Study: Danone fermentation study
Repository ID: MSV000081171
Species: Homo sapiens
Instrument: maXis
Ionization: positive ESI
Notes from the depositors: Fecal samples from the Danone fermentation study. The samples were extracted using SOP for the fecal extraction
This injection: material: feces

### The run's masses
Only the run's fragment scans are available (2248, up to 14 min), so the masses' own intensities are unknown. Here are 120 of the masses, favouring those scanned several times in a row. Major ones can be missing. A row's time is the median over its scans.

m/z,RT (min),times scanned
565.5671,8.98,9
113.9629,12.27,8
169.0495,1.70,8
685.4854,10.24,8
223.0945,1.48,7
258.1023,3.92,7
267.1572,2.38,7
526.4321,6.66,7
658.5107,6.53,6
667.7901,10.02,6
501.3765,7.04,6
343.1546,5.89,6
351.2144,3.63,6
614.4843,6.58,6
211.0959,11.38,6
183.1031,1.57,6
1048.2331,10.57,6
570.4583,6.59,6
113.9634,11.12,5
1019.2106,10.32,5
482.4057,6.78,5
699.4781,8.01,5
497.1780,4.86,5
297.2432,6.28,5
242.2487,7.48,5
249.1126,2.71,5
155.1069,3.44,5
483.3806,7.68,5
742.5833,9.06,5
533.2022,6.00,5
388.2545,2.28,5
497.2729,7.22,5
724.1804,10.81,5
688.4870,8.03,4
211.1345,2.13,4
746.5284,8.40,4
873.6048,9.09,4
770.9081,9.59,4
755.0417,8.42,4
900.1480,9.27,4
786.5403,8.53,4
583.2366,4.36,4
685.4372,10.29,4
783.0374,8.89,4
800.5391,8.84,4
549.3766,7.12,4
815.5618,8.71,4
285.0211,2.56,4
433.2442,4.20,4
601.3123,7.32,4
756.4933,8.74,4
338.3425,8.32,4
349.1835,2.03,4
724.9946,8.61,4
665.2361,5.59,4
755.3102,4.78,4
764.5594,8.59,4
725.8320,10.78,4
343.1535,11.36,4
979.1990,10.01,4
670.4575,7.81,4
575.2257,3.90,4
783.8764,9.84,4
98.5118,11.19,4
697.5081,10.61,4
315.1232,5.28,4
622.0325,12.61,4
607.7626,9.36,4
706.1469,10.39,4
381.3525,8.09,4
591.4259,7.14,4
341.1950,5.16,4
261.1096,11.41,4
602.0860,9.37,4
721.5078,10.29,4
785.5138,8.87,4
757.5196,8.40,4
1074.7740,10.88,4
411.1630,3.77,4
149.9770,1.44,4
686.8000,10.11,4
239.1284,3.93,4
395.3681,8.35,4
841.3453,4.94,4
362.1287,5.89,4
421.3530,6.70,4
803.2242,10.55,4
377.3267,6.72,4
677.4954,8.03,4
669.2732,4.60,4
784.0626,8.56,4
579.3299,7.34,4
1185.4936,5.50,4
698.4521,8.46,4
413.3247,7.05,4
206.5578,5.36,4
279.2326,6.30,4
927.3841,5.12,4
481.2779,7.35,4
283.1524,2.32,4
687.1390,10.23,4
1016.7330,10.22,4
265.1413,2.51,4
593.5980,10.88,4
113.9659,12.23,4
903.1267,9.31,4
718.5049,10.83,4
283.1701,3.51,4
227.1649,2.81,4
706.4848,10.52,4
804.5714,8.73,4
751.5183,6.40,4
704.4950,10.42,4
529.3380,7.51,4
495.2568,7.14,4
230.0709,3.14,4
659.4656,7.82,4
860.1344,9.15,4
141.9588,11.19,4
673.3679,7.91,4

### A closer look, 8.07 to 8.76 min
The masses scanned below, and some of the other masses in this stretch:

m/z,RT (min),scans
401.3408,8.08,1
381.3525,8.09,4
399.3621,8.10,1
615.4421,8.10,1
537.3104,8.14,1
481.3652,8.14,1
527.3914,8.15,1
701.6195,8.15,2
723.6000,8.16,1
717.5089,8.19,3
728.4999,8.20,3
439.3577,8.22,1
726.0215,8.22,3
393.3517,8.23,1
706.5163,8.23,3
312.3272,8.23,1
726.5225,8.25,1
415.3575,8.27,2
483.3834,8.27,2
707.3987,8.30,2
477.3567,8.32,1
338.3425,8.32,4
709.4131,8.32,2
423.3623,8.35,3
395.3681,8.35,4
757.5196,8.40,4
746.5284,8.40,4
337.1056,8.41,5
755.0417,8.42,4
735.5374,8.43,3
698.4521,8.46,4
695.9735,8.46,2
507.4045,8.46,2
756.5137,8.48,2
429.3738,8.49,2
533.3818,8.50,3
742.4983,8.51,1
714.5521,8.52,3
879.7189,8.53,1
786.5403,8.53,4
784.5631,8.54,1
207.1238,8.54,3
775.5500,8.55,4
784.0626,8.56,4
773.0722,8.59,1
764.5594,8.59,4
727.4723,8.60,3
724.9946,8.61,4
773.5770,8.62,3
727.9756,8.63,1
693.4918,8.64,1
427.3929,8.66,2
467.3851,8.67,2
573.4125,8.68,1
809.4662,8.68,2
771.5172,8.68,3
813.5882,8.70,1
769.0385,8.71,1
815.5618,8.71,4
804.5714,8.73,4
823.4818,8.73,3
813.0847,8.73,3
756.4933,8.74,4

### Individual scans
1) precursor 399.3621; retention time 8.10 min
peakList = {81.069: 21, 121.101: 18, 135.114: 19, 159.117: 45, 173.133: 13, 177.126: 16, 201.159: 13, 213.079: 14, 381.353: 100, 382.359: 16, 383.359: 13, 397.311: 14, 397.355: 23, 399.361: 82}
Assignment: Composition C28H47O+; not identified further. Estimated probability 0.99. Class: Steroids and steroid derivatives.
Assigned peaks: 399.361: C28H47O+ (precursor); 382.359: C28H46+•; 381.353: C28H45+ loss of H2O; 173.133: C13H17+; 159.117: C12H15+; 121.101: C9H13+; 81.069: C6H9+
Structure candidates for C28H46O [M+H]+, most likely first: 15% ergosta-5,7-dien-3betabeta-ol, CC(C)C(C)CCC(C)C1CCC2C3=CC=C4CC(O)CCC4(C)C3CCC21C; 7% 22-Dihydroergocalciferol, C=C1CCC(O)CC1=CC=C1CCCC2(C)C1CCC2C(C)CCC(C)C(C)C; 5% 19-methyl-9,10-seco-5,7,10(19)-cholestatrien-3-ol, CC=C1CCC(O)CC1=CC=C1CCCC2(C)C1CCC2C(C)CCCC(C)C; 4% C=CC(C)CCCC(C)C1CCC2C3CC=C4CC(O)CCC4(C)C3CCC12C; 69% something else

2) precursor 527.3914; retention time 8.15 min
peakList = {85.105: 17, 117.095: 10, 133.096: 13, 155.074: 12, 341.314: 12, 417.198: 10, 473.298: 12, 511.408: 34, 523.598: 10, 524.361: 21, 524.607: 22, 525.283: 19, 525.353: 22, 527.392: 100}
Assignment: Formula: undetermined. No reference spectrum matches.

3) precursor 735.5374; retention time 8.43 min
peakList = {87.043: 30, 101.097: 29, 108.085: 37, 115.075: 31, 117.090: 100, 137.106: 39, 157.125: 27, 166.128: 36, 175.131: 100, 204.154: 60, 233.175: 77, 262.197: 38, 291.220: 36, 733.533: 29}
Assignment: By mass alone: 101.097 C6H13O+, 87.043 C4H7O2+. Formula: undetermined. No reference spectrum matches.

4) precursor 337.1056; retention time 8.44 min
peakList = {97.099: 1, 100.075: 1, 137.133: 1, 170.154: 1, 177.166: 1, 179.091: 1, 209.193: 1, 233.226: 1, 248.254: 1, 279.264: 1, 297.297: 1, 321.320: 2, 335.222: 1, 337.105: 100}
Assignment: Best ion formula, uncertain: C18H18NaO5+. This scan alone may not settle the call.

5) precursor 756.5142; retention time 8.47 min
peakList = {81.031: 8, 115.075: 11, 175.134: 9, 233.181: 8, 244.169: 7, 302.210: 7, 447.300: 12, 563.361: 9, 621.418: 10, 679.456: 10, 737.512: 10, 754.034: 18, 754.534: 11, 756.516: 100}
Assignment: Best ion formula, uncertain: C41H75NO9P+. This scan alone may not settle the call. Estimated probability 0.70.
Assigned peaks: 756.516: C41H75NO9P+ (precursor); 679.456: C38H66NO7P+•; 621.418: C35H60NO6P+•; 447.300: C27H44O3P+; 302.210: C19H28NO2+; 244.169: C16H22NO+; 175.134: C9H19O3+; 115.075: C6H11O2+

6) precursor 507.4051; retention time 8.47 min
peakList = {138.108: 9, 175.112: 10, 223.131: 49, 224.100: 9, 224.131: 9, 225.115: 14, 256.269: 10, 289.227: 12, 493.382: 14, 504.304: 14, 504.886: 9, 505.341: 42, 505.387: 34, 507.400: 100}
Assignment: Best ion formula, uncertain: C31H55O5+.

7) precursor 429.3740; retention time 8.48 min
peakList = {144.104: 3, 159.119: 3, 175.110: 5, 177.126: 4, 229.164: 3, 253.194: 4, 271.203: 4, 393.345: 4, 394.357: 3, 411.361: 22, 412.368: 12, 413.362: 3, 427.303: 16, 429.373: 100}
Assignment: Composition C29H49O2+; not identified further.

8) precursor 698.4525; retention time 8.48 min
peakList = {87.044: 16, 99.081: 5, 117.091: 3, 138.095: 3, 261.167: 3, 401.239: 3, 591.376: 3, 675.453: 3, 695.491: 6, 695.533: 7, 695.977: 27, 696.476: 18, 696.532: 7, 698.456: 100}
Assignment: By mass alone: 99.081 C6H11O+, 87.044 C4H7O2+. Formula: undetermined. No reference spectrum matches.

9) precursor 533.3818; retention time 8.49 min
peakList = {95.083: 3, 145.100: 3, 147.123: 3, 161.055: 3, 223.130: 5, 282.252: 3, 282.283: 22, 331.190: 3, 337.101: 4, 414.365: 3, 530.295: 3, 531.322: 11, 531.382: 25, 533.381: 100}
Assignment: By mass alone: 147.123 C5H15N4O+, 145.100 C11H13+. Formula: undetermined. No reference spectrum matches.

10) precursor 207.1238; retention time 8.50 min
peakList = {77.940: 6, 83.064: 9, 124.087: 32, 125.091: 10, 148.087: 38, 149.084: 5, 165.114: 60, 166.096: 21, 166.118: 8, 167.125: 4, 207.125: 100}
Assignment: Composition C10H15N4O+; not identified further. This scan alone may not settle the call. Estimated probability 0.97.
Assigned peaks: 207.125: C10H15N4O+ (precursor); 165.114: C8H13N4+ loss of C2H2O; 148.087: C8H10N3+ loss of C2H5NO; 124.087: C6H10N3+ loss of C4H5NO

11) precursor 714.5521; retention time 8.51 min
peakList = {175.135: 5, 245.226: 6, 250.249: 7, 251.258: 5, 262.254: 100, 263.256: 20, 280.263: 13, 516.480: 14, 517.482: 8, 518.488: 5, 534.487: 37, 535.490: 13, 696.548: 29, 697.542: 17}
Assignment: Tentatively the lipid HexCer 34:2;O3 (C40H75NO9, [M+H]+). This scan alone may not settle the call. Estimated probability 0.69.
Assigned peaks: 534.487: C34H64NO3+ loss of C6H12O6; 517.482: C31H65O5+ loss of C9H11NO4; 280.263: C18H34NO+; 262.254: C18H32N+; 245.226: C18H29+

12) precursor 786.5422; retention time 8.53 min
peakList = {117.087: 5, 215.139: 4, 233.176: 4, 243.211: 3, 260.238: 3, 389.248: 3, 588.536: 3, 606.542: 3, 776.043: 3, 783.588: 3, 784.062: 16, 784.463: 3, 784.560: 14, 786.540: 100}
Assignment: Best ion formula, uncertain: C46H77NO7P+. This scan alone may not settle the call.

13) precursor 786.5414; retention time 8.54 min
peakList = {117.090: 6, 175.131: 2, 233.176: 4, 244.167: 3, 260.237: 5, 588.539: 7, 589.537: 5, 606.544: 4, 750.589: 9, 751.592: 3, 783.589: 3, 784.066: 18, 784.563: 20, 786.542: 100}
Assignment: Best ion formula, uncertain: C46H77NO7P+. This scan alone may not settle the call.

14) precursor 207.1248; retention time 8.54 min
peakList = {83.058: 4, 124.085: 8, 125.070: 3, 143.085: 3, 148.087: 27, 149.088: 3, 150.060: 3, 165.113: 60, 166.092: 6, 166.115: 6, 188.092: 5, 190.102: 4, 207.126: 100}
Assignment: Neutral losses: C2H2O to 165.113. Formula: undetermined. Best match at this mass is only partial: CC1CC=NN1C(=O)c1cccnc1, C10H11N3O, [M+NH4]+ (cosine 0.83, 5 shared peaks).

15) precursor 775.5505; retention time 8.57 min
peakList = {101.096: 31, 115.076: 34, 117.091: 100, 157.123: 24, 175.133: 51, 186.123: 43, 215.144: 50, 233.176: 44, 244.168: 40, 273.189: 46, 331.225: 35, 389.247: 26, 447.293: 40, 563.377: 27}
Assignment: By mass alone: 157.123 C9H17O2+, 101.096 C6H13O+. Formula: undetermined. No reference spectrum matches.

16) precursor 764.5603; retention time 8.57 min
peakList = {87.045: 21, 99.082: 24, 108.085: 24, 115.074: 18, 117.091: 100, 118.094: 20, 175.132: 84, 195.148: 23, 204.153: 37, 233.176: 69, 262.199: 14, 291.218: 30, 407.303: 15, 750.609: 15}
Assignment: Tentatively the lipid PC O-36:6 (C44H78NO7P, [M+H]+). This scan alone may not settle the call. Estimated probability 0.69.
Assigned peaks: 407.303: C24H41NO4+•; 233.176: C12H25O4+; 175.132: C9H19O3+; 117.091: C6H13O2+; 87.045: C4H7O2+

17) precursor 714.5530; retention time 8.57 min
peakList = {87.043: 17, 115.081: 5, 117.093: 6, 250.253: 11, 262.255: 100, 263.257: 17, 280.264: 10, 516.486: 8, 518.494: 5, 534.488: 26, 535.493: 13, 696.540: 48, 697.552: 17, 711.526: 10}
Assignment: Composition C40H76NO9+; not identified further.

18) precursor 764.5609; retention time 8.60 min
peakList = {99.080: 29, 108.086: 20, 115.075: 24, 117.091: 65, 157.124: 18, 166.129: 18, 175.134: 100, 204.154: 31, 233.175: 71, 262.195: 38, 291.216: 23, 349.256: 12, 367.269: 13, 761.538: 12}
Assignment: Tentatively the lipid PC 36:4 (C44H80NO8P, [M+H-H2O]+). This scan alone may not settle the call. Estimated probability 0.67.
Assigned peaks: 233.175: C12H25O4+; 175.134: C9H19O3+; 117.091: C6H13O2+; 115.075: C6H11O2+; 99.080: C6H11O+

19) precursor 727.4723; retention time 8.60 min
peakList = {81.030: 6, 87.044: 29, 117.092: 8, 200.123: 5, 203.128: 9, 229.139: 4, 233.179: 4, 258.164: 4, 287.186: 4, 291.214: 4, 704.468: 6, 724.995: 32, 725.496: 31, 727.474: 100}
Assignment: By mass alone: 87.044 C4H7O2+. Formula: undetermined. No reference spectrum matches.

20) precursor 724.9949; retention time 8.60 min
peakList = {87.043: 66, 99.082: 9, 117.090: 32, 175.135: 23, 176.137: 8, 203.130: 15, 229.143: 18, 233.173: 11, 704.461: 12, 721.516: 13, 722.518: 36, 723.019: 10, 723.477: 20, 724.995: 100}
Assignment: By mass alone: 87.043 C4H7O2+. Formula: undetermined. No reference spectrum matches.

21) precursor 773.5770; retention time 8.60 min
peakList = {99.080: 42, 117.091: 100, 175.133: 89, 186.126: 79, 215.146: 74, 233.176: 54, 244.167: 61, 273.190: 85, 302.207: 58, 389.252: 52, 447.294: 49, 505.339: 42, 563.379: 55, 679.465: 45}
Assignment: By mass alone: 117.091 C6H13O2+. Formula: undetermined. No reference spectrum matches.

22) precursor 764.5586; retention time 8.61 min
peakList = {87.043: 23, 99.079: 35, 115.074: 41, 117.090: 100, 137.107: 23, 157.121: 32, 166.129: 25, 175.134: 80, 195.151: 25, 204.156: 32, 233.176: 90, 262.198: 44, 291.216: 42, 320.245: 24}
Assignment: Best ion formula, uncertain: C44H79NO7P+. This scan alone may not settle the call.

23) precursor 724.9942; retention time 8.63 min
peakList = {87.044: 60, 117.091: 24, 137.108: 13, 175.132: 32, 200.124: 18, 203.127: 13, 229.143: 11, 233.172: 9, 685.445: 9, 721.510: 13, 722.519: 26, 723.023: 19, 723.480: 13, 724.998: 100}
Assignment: By mass alone: 137.108 C8H13N2+, 87.044 C4H7O2+. Formula: undetermined. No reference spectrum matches.

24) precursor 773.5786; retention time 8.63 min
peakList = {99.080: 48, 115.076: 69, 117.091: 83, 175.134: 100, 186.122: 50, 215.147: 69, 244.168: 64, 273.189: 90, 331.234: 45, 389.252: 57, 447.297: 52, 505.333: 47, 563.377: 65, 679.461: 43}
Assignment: By mass alone: 115.076 C6H11O2+. Formula: undetermined. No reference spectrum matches.

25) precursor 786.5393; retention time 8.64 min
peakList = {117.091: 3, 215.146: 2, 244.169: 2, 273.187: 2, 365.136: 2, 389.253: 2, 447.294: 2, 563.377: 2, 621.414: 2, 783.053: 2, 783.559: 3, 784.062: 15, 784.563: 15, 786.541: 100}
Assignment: Appears at about the same time as scan 16, and the two masses fit one molecule, C44H78NO7P, as [M+H]+ there and [M+Na]+ here. From this scan alone: Best ion formula, uncertain: C46H77NO7P+. This scan alone may not settle the call.

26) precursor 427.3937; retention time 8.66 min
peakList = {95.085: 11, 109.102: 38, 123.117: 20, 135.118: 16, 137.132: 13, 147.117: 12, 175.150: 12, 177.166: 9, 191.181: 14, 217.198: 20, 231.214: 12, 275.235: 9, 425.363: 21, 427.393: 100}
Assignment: Composition C30H51O+; not identified further.

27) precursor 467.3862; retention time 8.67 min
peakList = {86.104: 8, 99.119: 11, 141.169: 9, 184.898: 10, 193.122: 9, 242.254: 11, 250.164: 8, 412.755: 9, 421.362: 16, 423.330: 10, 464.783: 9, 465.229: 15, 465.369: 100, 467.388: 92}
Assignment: Best ion formula, uncertain: C30H52NaO2+.

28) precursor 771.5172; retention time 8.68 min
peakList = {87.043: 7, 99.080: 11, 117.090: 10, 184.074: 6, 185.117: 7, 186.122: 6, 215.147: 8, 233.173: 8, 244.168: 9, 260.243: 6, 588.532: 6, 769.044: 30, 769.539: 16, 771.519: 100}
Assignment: By mass alone: 87.043 C4H7O2+. Formula: undetermined. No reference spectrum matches.

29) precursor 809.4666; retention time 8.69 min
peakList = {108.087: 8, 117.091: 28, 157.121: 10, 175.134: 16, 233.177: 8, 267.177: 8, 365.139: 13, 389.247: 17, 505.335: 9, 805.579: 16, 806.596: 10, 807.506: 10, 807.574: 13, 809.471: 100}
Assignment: Best ion formula, uncertain: C43H69O14+.

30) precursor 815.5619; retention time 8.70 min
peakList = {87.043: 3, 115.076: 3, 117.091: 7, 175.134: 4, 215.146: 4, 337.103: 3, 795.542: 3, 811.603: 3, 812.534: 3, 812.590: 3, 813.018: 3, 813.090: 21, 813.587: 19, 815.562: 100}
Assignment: By mass alone: 115.076 C6H11O2+, 87.043 C4H7O2+. Formula: undetermined. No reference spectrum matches.

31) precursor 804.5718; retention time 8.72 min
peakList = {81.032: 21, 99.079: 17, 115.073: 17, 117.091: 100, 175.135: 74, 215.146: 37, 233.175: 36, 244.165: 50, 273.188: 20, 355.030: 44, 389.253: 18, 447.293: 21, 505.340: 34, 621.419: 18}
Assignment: By mass alone: 117.091 C6H13O2+. Formula: undetermined. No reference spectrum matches.

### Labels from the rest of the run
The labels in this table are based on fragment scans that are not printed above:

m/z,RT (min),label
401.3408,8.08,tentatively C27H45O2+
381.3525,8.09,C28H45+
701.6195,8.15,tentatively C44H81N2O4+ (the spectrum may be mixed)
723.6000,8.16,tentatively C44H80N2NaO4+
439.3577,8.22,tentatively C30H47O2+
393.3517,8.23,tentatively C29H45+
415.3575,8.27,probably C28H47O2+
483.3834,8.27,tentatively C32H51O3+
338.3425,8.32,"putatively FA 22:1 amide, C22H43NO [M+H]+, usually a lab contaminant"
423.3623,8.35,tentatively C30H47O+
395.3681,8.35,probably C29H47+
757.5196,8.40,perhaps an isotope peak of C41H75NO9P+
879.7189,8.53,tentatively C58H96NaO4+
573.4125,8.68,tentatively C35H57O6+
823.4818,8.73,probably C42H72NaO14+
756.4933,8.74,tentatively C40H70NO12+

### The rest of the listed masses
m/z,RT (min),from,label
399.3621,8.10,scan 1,C28H47O+
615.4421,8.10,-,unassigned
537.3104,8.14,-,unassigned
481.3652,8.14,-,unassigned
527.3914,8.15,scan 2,unassigned
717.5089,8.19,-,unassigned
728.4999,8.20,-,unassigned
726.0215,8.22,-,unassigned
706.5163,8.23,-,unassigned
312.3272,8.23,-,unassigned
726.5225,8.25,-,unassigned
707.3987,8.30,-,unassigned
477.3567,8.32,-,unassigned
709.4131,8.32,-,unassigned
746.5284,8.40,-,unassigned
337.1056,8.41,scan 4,tentatively C18H18NaO5+
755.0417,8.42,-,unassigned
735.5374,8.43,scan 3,unassigned
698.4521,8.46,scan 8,unassigned
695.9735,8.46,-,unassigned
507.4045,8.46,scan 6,tentatively C31H55O5+
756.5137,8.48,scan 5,tentatively C41H75NO9P+
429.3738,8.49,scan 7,probably C29H49O2+
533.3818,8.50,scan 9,unassigned
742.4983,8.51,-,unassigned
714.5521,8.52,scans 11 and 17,"tentatively HexCer 34:2;O3, C40H75NO9 [M+H]+"
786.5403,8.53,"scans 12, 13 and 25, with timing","tentatively C46H77NO7P+, though it may just be [M+Na]+ of the molecule that gives 764.5594 (tentatively PC O-36:6)"
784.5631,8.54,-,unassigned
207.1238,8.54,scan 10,probably C10H15N4O+
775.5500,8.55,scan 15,unassigned
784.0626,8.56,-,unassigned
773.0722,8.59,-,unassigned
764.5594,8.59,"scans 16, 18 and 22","tentatively PC O-36:6, C44H78NO7P [M+H]+"
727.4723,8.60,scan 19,unassigned
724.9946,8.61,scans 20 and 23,unassigned
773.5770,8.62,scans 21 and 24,unassigned
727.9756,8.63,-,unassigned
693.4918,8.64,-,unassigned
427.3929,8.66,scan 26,probably C30H51O+
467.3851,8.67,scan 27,tentatively C30H52NaO2+
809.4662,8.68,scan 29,tentatively C43H69O14+
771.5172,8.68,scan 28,unassigned
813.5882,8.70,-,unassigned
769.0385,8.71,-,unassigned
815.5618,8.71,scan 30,unassigned
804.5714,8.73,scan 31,unassigned
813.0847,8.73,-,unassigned